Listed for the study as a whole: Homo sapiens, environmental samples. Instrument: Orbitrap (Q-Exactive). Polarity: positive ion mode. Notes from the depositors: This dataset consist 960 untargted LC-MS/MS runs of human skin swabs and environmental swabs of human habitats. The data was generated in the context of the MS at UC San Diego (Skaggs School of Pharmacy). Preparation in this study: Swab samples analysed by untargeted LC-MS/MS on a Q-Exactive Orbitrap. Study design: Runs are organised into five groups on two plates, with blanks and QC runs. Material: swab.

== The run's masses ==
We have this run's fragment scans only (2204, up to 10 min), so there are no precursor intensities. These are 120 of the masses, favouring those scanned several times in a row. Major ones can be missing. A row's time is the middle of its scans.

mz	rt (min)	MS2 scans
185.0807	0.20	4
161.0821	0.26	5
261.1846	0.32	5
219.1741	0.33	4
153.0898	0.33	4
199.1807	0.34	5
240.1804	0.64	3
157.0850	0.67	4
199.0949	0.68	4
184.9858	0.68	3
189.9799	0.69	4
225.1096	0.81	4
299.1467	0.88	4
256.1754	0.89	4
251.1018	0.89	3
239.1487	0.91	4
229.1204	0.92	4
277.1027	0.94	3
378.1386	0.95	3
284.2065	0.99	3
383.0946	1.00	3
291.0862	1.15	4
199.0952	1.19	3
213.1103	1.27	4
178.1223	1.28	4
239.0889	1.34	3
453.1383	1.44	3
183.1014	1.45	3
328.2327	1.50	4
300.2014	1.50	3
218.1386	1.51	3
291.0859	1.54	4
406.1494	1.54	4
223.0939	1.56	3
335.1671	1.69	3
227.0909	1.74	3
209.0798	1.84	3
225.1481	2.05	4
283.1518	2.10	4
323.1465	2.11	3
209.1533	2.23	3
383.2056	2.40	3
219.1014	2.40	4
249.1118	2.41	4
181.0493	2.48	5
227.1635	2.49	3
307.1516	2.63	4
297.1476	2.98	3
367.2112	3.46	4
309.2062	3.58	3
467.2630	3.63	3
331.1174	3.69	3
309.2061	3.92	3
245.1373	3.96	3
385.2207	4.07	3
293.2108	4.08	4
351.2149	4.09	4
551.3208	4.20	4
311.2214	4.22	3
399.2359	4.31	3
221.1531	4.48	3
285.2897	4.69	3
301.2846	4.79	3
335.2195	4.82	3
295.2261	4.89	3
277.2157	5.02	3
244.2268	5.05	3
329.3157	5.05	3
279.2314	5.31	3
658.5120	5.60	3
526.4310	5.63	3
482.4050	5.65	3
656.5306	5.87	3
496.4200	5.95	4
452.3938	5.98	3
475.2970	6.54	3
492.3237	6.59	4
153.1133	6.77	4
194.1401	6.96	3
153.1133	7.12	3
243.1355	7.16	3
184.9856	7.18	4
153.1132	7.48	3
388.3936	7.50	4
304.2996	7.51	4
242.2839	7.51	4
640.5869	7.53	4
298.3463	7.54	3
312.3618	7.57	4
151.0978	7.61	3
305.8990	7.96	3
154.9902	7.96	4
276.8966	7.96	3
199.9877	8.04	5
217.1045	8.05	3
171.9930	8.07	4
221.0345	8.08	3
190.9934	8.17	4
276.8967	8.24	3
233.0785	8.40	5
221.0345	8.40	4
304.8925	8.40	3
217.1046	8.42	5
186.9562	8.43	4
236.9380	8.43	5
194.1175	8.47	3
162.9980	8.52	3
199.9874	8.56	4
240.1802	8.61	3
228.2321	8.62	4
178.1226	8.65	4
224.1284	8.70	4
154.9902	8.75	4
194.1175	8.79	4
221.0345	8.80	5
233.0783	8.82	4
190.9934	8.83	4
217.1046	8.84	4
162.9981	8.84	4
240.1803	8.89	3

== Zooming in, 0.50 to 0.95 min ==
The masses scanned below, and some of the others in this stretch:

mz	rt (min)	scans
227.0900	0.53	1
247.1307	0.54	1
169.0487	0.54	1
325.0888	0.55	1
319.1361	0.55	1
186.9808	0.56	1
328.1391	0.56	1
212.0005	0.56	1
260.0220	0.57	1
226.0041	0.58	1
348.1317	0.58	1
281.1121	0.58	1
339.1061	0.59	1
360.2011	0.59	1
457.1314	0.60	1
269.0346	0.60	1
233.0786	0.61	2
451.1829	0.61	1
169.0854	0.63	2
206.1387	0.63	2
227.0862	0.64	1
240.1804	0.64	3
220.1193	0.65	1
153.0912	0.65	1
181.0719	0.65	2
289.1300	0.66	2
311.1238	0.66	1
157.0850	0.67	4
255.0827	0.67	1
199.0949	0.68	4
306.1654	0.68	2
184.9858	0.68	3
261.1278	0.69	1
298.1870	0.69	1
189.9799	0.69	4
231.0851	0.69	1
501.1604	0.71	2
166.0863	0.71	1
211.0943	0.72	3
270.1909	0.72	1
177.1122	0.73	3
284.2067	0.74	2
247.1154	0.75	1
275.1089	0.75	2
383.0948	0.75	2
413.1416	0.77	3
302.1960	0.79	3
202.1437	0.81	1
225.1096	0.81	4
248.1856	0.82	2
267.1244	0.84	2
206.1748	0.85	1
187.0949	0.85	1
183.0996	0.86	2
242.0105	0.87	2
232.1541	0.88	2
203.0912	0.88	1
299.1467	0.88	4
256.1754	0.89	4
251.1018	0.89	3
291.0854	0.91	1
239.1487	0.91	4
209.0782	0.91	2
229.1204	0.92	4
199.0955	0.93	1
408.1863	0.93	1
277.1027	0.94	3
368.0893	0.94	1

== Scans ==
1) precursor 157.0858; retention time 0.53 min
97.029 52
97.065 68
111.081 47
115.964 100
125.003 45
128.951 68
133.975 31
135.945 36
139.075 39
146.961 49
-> Likely formula C8H12O3 ([M+H]+, ion C8H13O3+). Much of the strong signal is not assigned to this ion.

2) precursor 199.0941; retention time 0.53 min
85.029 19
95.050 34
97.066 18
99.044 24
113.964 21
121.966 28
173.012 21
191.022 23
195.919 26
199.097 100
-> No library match. Formula: undetermined.

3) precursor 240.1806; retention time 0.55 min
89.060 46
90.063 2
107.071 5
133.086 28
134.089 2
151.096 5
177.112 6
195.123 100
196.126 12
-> [M+NH4]+ of C10H22O5, probably 3,6,9,12-Tetraoxatetradecan-1-ol, CCOCCOCCOCCOCCO. (p = 0.73). Likely class: Organooxygen compounds.
Structure candidates for C10H22O5 [M+NH4]+, most likely first:
- 3,6,9,12-Tetraoxatetradecan-1-ol, CCOCCOCCOCCOCCO: 0.73
- other: 0.27
Peaks:
- 89.060 = C4H9O2+
- 107.071 = C4H11O3+ (loss of C6H15NO2)
- 151.096 = C6H15O4+ (loss of C4H11NO)
- 177.112 = C8H17O4+
- 195.123 = C8H19O5+ (loss of C2H7N)

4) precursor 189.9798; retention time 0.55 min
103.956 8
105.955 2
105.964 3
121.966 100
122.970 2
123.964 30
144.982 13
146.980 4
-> Likely inorganic or metal-containing ion. (p = 0.80)

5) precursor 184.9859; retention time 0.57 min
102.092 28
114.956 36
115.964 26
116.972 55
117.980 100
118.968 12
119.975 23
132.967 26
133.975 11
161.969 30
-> Likely inorganic or metal-containing ion. (p = 0.80)

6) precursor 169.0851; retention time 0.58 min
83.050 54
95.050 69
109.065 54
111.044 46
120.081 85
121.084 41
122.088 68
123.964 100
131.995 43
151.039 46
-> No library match. Formula: undetermined. Mass differences fit C2H4O2 to 109.065. Small ions: 120.081 C8H10N+, 111.044 C6H7O2+, 109.065 C7H9O+, 95.050 C6H7O+, 83.050 C5H7O+.

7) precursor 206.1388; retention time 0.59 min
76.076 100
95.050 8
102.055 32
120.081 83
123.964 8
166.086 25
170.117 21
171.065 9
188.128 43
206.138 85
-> [M+H]+ of C9H19NO4; probably Dexpanthenol, CC(C)(CO)C(O)C(=O)NCCCO or a near isomer. (p = 0.77).
Structure candidates for C9H19NO4 [M+H]+, most likely first:
- Dexpanthenol, CC(C)(CO)C(O)C(=O)NCCCO: 0.41
- 2,2-dihydroxy-N-(3-hydroxypropyl)-3,3-dimethylbutanamide, CC(C)(C)C(O)(O)C(=O)NCCCO: 0.06
- 2,4-dihydroxy-2-(3-hydroxypropylamino)-3,3-dimethylbutanal, CC(C)(CO)C(O)(C=O)NCCCO: 0.04
- other: 0.49
Peaks:
- 76.076 = C3H10NO+ (loss of C6H10O3)
- 95.050 = C6H7O+
- 102.055 = C4H8NO2+ (loss of C5H12O2)
- 120.081 = C8H10N+
- 170.117 = C9H16NO2+ (loss of 2 H2O)
- 188.128 = C9H18NO3+ (loss of H2O)
- 206.138 = C9H20NO4+ (precursor)

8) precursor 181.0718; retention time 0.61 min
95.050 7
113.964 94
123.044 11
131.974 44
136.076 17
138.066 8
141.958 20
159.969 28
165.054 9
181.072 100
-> Tentative composition C7H9N4O2+. Much of the strong signal is not assigned to this ion.

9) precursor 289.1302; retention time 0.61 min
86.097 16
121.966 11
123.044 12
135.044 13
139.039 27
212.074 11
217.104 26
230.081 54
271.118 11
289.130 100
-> Likely formula C14H16N4O3 ([M+H]+, ion C14H17N4O3+). A better scan would help confirm this. (p = 0.71).
Peaks:
- 86.097 = C5H12N+
- 123.044 = C7H7O2+ (loss of C7H10N4O)
- 135.044 = C8H7O2+ (loss of C6H10N4O)
- 139.039 = C7H7O3+ (loss of C7H10N4)
- 230.081 = C13H12NO3+ (loss of CH5N3)
- 271.118 = C14H15N4O2+ (loss of H2O)
- 289.130 = C14H17N4O3+ (precursor)

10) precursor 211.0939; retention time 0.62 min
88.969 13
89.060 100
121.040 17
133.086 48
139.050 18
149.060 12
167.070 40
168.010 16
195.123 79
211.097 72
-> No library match. Formula: undetermined. Small ions: 139.050 C6H7N2O2+, 133.086 C6H13O3+, 89.060 C4H9O2+.

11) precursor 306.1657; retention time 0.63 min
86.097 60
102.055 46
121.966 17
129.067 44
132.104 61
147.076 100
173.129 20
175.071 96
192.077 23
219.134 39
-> Likely formula C12H23N3O6 ([M+H]+, ion C12H24N3O6+). (p = 0.96). Likely class: Polypeptides.
Structure candidates for C12H23N3O6 [M+H]+, most likely first:
- Ser-Ser-Leu, CC(C)CC(NC(=O)C(CO)NC(=O)C(N)CO)C(=O)O: 0.49
- Ser-Ser-Ile, CCC(C)C(NC(=O)C(CO)NC(=O)C(N)CO)C(=O)O: 0.10
- other: 0.41
Peaks:
- 86.097 = C5H12N+
- 102.055 = C4H8NO2+
- 147.076 = C5H11N2O3+ (loss of C7H13NO3)
- 173.129 = C8H17N2O2+ (loss of C4H7NO4)
- 175.071 = C6H11N2O4+ (loss of C6H13NO2)
- 192.077 = C9H10N3O2+
- 219.134 = C9H19N2O4+ (loss of C3H5NO2)

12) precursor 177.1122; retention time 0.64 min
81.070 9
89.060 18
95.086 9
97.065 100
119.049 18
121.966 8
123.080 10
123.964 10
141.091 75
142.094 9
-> Likely formula C8H16O4 ([M+H]+, ion C8H17O4+). (p = 0.95).
Structure candidates for C8H16O4 [M+H]+, most likely first:
- CC(O)C1(O)CCC(O)OC1C (in silico): 0.18
- 2,3-Dihydropyrenophorolic acid, CC(O)CCC(O)CCC(=O)O: 0.04
- other: 0.78
Peaks:
- 81.070 = C6H9+
- 89.060 = C4H9O2+ (loss of C4H8O2)
- 95.086 = C7H11+
- 97.065 = C6H9O+
- 123.080 = C8H11O+ (loss of 3 H2O)
- 141.091 = C8H13O2+ (loss of 2 H2O)

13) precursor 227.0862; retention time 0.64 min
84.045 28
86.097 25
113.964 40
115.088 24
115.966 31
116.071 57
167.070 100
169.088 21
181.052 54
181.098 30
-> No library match. Formula: undetermined. Small ions: 116.071 C5H10NO2+, 86.097 C5H12N+, 84.045 C4H6NO+.

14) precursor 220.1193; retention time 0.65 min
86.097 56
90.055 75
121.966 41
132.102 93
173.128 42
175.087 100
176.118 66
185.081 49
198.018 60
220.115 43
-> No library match. Formula: undetermined. Small ions: 132.102 C6H14NO2+, 90.055 C3H8NO2+, 86.097 C5H12N+.

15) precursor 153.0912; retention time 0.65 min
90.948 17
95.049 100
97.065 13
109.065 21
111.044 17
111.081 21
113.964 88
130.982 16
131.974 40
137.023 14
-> Likely formula C9H12O2 ([M+H]+, ion C9H13O2+). (p = 0.70).
Peaks:
- 95.049 = C6H7O+ (loss of C3H6O)
- 97.065 = C6H9O+ (loss of C3H4O)
- 109.065 = C7H9O+ (loss of C2H4O)
- 111.044 = C6H7O2+ (loss of C3H6)
- 111.081 = C7H11O+ (loss of C2H2O)

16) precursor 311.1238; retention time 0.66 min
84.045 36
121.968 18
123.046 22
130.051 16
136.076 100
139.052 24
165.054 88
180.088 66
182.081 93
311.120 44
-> [M+H]+ of C14H18N2O6, probably Glutamyltyrosine, NC(CCC(=O)NC(Cc1ccc(O)cc1)C(=O)O)C(=O)O. (p = 0.89). Likely class: Carboxylic acids and derivatives.
Structure candidates for C14H18N2O6 [M+H]+, most likely first:
- Glutamyltyrosine, NC(CCC(=O)NC(Cc1ccc(O)cc1)C(=O)O)C(=O)O: 0.89
- other: 0.11
Peaks:
- 84.045 = C4H6NO+
- 136.076 = C8H10NO+ tyrosine immonium
- 165.054 = C9H9O3+ (loss of C5H10N2O3)
- 180.088 = C6H14NO5+ (loss of C8H5NO)
- 182.081 = C9H12NO3+ (loss of C5H7NO3)

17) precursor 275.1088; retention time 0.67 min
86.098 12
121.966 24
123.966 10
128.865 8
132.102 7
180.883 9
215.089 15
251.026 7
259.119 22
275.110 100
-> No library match. Formula: undetermined. Mass differences fit C2H4O2 to 215.089.

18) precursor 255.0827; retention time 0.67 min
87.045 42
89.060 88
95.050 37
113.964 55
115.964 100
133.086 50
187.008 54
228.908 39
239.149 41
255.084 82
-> Tentative composition C10H16NaO6+. Another ion of the same compound would help confirm this. Much of the strong signal is not assigned to this ion.

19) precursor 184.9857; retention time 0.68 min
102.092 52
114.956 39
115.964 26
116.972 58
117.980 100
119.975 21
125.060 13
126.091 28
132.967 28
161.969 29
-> Likely inorganic or metal-containing ion. A better scan would help confirm this. (p = 0.78)

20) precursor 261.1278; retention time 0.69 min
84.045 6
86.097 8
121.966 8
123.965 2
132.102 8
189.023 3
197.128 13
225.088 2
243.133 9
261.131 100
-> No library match. Formula: undetermined. Small ions: 132.102 C6H14NO2+, 86.097 C5H12N+, 84.045 C4H6NO+.

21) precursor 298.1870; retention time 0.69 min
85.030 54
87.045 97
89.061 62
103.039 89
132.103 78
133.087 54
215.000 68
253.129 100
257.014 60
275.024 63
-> Tentative composition C12H28NO7+. A better scan would help confirm this.

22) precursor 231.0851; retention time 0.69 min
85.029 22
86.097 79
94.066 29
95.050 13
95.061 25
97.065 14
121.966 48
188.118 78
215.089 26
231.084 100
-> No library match. Formula: undetermined. Small ions: 97.065 C6H9O+, 95.061 C5H7N2+, 95.050 C6H7O+, 94.066 C6H8N+, 85.029 C4H5O2+.

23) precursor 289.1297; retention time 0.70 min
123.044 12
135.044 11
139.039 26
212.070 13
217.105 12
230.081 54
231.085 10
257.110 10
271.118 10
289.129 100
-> Likely formula C14H16N4O3 ([M+H]+, ion C14H17N4O3+). (p = 0.75).
Peaks:
- 123.044 = C7H7O2+ (loss of C7H10N4O)
- 135.044 = C8H7O2+ (loss of C6H10N4O)
- 139.039 = C7H7O3+ (loss of C7H10N4)
- 212.070 = C13H10NO2+ (loss of CH7N3O)
- 230.081 = C13H12NO3+ (loss of CH5N3)
- 271.118 = C14H15N4O2+ (loss of H2O)
- 289.129 = C14H17N4O3+ (precursor)

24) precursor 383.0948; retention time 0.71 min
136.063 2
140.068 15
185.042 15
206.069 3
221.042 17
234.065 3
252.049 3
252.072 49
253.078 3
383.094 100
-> Tentative composition C15H20NaO10+.

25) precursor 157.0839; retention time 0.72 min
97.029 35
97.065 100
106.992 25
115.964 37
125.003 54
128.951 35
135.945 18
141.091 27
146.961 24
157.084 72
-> Tentative composition C6H14NaO3+. This spectrum alone may not be enough to confirm it. Much of the strong signal is not assigned to this ion.

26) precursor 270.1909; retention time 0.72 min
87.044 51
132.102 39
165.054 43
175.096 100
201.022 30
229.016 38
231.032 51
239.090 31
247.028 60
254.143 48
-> Tentative composition C11H28NO6+. A better scan would help confirm this. Much of the strong signal is not assigned to this ion.

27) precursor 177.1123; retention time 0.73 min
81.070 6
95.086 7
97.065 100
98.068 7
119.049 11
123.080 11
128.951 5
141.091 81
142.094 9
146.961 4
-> Likely formula C8H16O4 ([M+H]+, ion C8H17O4+). (p = 0.97).
Structure candidates for C8H16O4 [M+H]+, most likely first:
- CC(O)C1(O)CCC(O)OC1C (in silico): 0.18
- 2,3-Dihydropyrenophorolic acid, CC(O)CCC(O)CCC(=O)O: 0.04
- other: 0.78
Peaks:
- 81.070 = C6H9+
- 95.086 = C7H11+
- 97.065 = C6H9O+
- 123.080 = C8H11O+ (loss of 3 H2O)
- 141.091 = C8H13O2+ (loss of 2 H2O)

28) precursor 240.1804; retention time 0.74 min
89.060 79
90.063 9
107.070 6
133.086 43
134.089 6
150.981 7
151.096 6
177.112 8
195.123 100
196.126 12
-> [M+NH4]+ of C10H22O5, probably 3,6,9,12-Tetraoxatetradecan-1-ol, CCOCCOCCOCCOCCO. (p = 0.72). Likely class: Organooxygen compounds.
Structure candidates for C10H22O5 [M+NH4]+, most likely first:
- 3,6,9,12-Tetraoxatetradecan-1-ol, CCOCCOCCOCCOCCO: 0.72
- other: 0.28
Peaks:
- 89.060 = C4H9O2+
- 107.070 = C4H11O3+ (loss of C6H15NO2)
- 151.096 = C6H15O4+ (loss of C4H11NO)
- 177.112 = C8H17O4+
- 195.123 = C8H19O5+ (loss of C2H7N)

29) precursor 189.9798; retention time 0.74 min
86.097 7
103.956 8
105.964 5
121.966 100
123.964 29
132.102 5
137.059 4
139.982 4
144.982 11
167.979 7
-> Likely inorganic or metal-containing ion. (p = 0.80)

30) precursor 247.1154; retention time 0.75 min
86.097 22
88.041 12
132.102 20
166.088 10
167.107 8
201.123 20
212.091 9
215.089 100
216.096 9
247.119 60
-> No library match. Formula: undetermined. Mass differences fit CH4O to 215.089. Small ions: 86.097 C5H12N+.

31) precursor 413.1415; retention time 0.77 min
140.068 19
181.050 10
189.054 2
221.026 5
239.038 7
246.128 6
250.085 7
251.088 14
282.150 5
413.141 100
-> Ion formula C17H26NaO10+; adduct and structure open. A better scan would help confirm this.

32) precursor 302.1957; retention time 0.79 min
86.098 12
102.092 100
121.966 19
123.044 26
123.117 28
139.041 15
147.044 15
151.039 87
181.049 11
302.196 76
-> [M+H]+ of C15H27NO5; best candidate, uncertain: CC1(C)CC(OC(=O)CCC(=O)O)CC(C)(C)N1CCO. (p = 0.69).
Structure candidates for C15H27NO5 [M+H]+, most likely first:
- CC1(C)CC(OC(=O)CCC(=O)O)CC(C)(C)N1CCO: 0.69
- other: 0.31
Peaks:
- 102.092 = C5H12NO+
- 123.044 = C7H7O2+
- 123.117 = C9H15+ (loss of C6H13NO5)
- 147.044 = C9H7O2+
- 151.039 = C8H7O3+
- 302.196 = C15H28NO5+ (precursor)

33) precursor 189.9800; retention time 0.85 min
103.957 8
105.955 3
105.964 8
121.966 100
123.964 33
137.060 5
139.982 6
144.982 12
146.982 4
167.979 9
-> Likely inorganic or metal-containing ion. (p = 0.80)

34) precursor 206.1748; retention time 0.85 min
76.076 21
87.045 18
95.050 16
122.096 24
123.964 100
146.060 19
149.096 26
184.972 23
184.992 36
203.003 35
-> Tentative composition C10H24NO3+. Much of the strong signal is not assigned to this ion.

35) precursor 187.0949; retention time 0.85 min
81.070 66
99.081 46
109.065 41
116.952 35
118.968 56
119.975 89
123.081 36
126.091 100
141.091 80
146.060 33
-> Likely formula C9H14O4 ([M+H]+, ion C9H15O4+). Much of the strong signal is not assigned to this ion.

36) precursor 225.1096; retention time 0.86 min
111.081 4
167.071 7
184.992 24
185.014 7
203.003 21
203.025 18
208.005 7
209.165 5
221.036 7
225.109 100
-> Tentative composition C10H18NaO4+.

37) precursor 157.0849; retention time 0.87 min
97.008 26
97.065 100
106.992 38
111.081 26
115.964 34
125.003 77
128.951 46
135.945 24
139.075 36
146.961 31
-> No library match. Formula: undetermined. Mass differences fit H2O to 139.075, CH2O2 to 111.081, C2H4O2 to 97.065. Small ions: 111.081 C7H11O+, 97.065 C6H9O+.

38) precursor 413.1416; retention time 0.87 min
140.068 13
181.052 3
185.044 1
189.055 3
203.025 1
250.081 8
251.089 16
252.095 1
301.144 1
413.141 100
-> Likely formula C17H26O10 ([M+Na]+, ion C17H26NaO10+). (p = 0.98).
Structure candidates for C17H26O10 [M+Na]+, most likely first:
- COc1cc(CC(O)CO)cc(OC)c1OC1OC(CO)C(O)C(O)C1O: 0.48
- other: 0.52
Peaks:
- 185.044 = C8H9O5+
- 189.055 = C11H9O3+
- 250.081 = C11H15NaO5+•
- 251.089 = C11H16NaO5+ (loss of C6H10O5)
- 413.141 = C17H26NaO10+ (precursor)

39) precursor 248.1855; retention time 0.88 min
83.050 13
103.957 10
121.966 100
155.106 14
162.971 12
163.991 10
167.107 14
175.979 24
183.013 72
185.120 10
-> Tentative composition C12H26NO4+. A better scan would help confirm this. Much of the strong signal is not assigned to this ion.

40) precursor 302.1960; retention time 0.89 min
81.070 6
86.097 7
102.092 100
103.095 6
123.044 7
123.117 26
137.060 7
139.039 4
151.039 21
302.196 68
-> [M+H]+ of C15H27NO5, probably CC1(C)CC(OC(=O)CCC(=O)O)CC(C)(C)N1CCO. (p = 0.71).
Structure candidates for C15H27NO5 [M+H]+, most likely first:
- CC1(C)CC(OC(=O)CCC(=O)O)CC(C)(C)N1CCO: 0.71
- other: 0.29
Peaks:
- 81.070 = C6H9+
- 86.097 = C5H12N+
- 102.092 = C5H12NO+
- 123.044 = C7H7O2+
- 123.117 = C9H15+ (loss of C6H13NO5)
- 137.060 = C8H9O2+
- 151.039 = C8H7O3+
- 302.196 = C15H28NO5+ (precursor)

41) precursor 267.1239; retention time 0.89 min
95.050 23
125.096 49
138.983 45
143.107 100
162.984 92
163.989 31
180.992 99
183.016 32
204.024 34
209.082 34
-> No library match. Formula: undetermined. Small ions: 143.107 C8H15O2+, 125.096 C8H13O+.

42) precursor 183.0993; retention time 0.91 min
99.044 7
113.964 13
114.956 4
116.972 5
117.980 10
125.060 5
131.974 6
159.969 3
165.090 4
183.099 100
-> Ion formula C6H11N6O+; adduct and structure open. May be an in-source fragment.

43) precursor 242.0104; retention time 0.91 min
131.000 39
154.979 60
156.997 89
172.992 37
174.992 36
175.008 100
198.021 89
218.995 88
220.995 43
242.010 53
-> Reads as iron adduct ion (FeC8H12NO4+). (p = 0.76)

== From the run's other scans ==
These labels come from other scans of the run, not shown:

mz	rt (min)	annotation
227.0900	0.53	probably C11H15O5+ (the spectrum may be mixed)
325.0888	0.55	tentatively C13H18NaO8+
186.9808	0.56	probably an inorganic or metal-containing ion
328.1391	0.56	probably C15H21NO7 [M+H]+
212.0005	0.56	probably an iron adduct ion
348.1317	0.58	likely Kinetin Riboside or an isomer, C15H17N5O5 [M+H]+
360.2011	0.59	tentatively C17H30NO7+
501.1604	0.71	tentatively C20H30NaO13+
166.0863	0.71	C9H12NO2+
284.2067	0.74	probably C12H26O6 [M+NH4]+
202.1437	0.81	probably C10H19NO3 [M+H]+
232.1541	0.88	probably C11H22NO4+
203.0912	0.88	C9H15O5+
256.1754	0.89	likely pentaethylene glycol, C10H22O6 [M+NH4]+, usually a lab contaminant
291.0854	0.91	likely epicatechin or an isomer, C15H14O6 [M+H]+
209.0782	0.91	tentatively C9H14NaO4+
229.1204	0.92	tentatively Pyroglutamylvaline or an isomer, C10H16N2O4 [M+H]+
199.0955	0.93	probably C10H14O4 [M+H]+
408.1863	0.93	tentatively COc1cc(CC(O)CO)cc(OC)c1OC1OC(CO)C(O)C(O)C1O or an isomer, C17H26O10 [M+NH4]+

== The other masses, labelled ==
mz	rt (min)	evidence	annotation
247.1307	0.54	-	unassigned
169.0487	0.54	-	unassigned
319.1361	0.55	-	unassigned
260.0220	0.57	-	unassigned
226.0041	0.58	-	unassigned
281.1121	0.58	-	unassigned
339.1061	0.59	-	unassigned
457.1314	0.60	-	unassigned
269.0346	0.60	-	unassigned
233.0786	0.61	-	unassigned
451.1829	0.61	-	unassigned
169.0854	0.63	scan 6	unassigned
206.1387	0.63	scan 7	likely Dexpanthenol or an isomer, C9H19NO4 [M+H]+
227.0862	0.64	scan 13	unassigned
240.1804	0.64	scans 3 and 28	likely 3,6,9,12-Tetraoxatetradecan-1-ol, C10H22O5 [M+NH4]+, usually a lab contaminant
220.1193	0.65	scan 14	unassigned
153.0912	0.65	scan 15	probably C9H12O2 [M+H]+
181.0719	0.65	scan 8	tentatively C7H9N4O2+ (the spectrum may be mixed)
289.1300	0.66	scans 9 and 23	probably C14H16N4O3 [M+H]+
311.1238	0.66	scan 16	likely Glutamyltyrosine, C14H18N2O6 [M+H]+
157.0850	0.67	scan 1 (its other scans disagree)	probably C8H12O3 [M+H]+ (the spectrum may be mixed)
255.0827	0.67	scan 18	tentatively C10H16NaO6+ (the spectrum may be mixed)
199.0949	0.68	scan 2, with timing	probably [M+Na]+ of the molecule that gives 177.1122 (C8H16O4)
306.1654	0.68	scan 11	probably C12H23N3O6 [M+H]+
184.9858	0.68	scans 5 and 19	probably an inorganic or metal-containing ion
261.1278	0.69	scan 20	unassigned
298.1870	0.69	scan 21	tentatively C12H28NO7+
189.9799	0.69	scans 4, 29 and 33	probably an inorganic or metal-containing ion
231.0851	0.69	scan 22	unassigned
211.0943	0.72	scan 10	unassigned
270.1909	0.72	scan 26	tentatively C11H28NO6+ (the spectrum may be mixed)
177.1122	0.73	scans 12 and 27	probably C8H16O4 [M+H]+
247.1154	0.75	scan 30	unassigned
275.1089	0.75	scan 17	unassigned
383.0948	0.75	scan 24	tentatively C15H20NaO10+
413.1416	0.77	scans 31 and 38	probably C17H26O10 [M+Na]+
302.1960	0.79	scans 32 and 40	likely CC1(C)CC(OC(=O)CCC(=O)O)CC(C)(C)N1CCO, C15H27NO5 [M+H]+, usually a lab contaminant
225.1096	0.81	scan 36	tentatively C10H18NaO4+
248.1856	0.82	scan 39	tentatively C12H26NO4+ (the spectrum may be mixed)
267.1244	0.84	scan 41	unassigned
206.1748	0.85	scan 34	tentatively C10H24NO3+ (the spectrum may be mixed)
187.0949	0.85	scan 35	probably C9H14O4 [M+H]+ (the spectrum may be mixed)
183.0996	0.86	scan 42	probably C6H11N6O+
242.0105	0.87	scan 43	probably an iron adduct ion
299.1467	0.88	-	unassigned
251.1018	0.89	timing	probably [M+Na]+ of the molecule that gives 229.1204 (tentatively Pyroglutamylvaline or an isomer)
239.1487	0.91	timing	probably [M+H]+ of the molecule that gives 256.1754 (likely pentaethylene glycol), usually a lab contaminant
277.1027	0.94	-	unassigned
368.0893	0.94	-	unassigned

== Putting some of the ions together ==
- At 0.73 min, 2 masses probably come from one molecule, C8H16O4: 177.1122 [M+H]+ and 199.0949 [M+Na]+.
- At 0.89 min, 2 masses probably come from one molecule, likely pentaethylene glycol (C10H22O6), usually a lab contaminant: 256.1754 [M+NH4]+ and 239.1487 [M+H]+.
- At 0.92 min, 2 masses probably come from one molecule, tentatively Pyroglutamylvaline or an isomer (C10H16N2O4): 229.1204 [M+H]+ and 251.1018 [M+Na]+.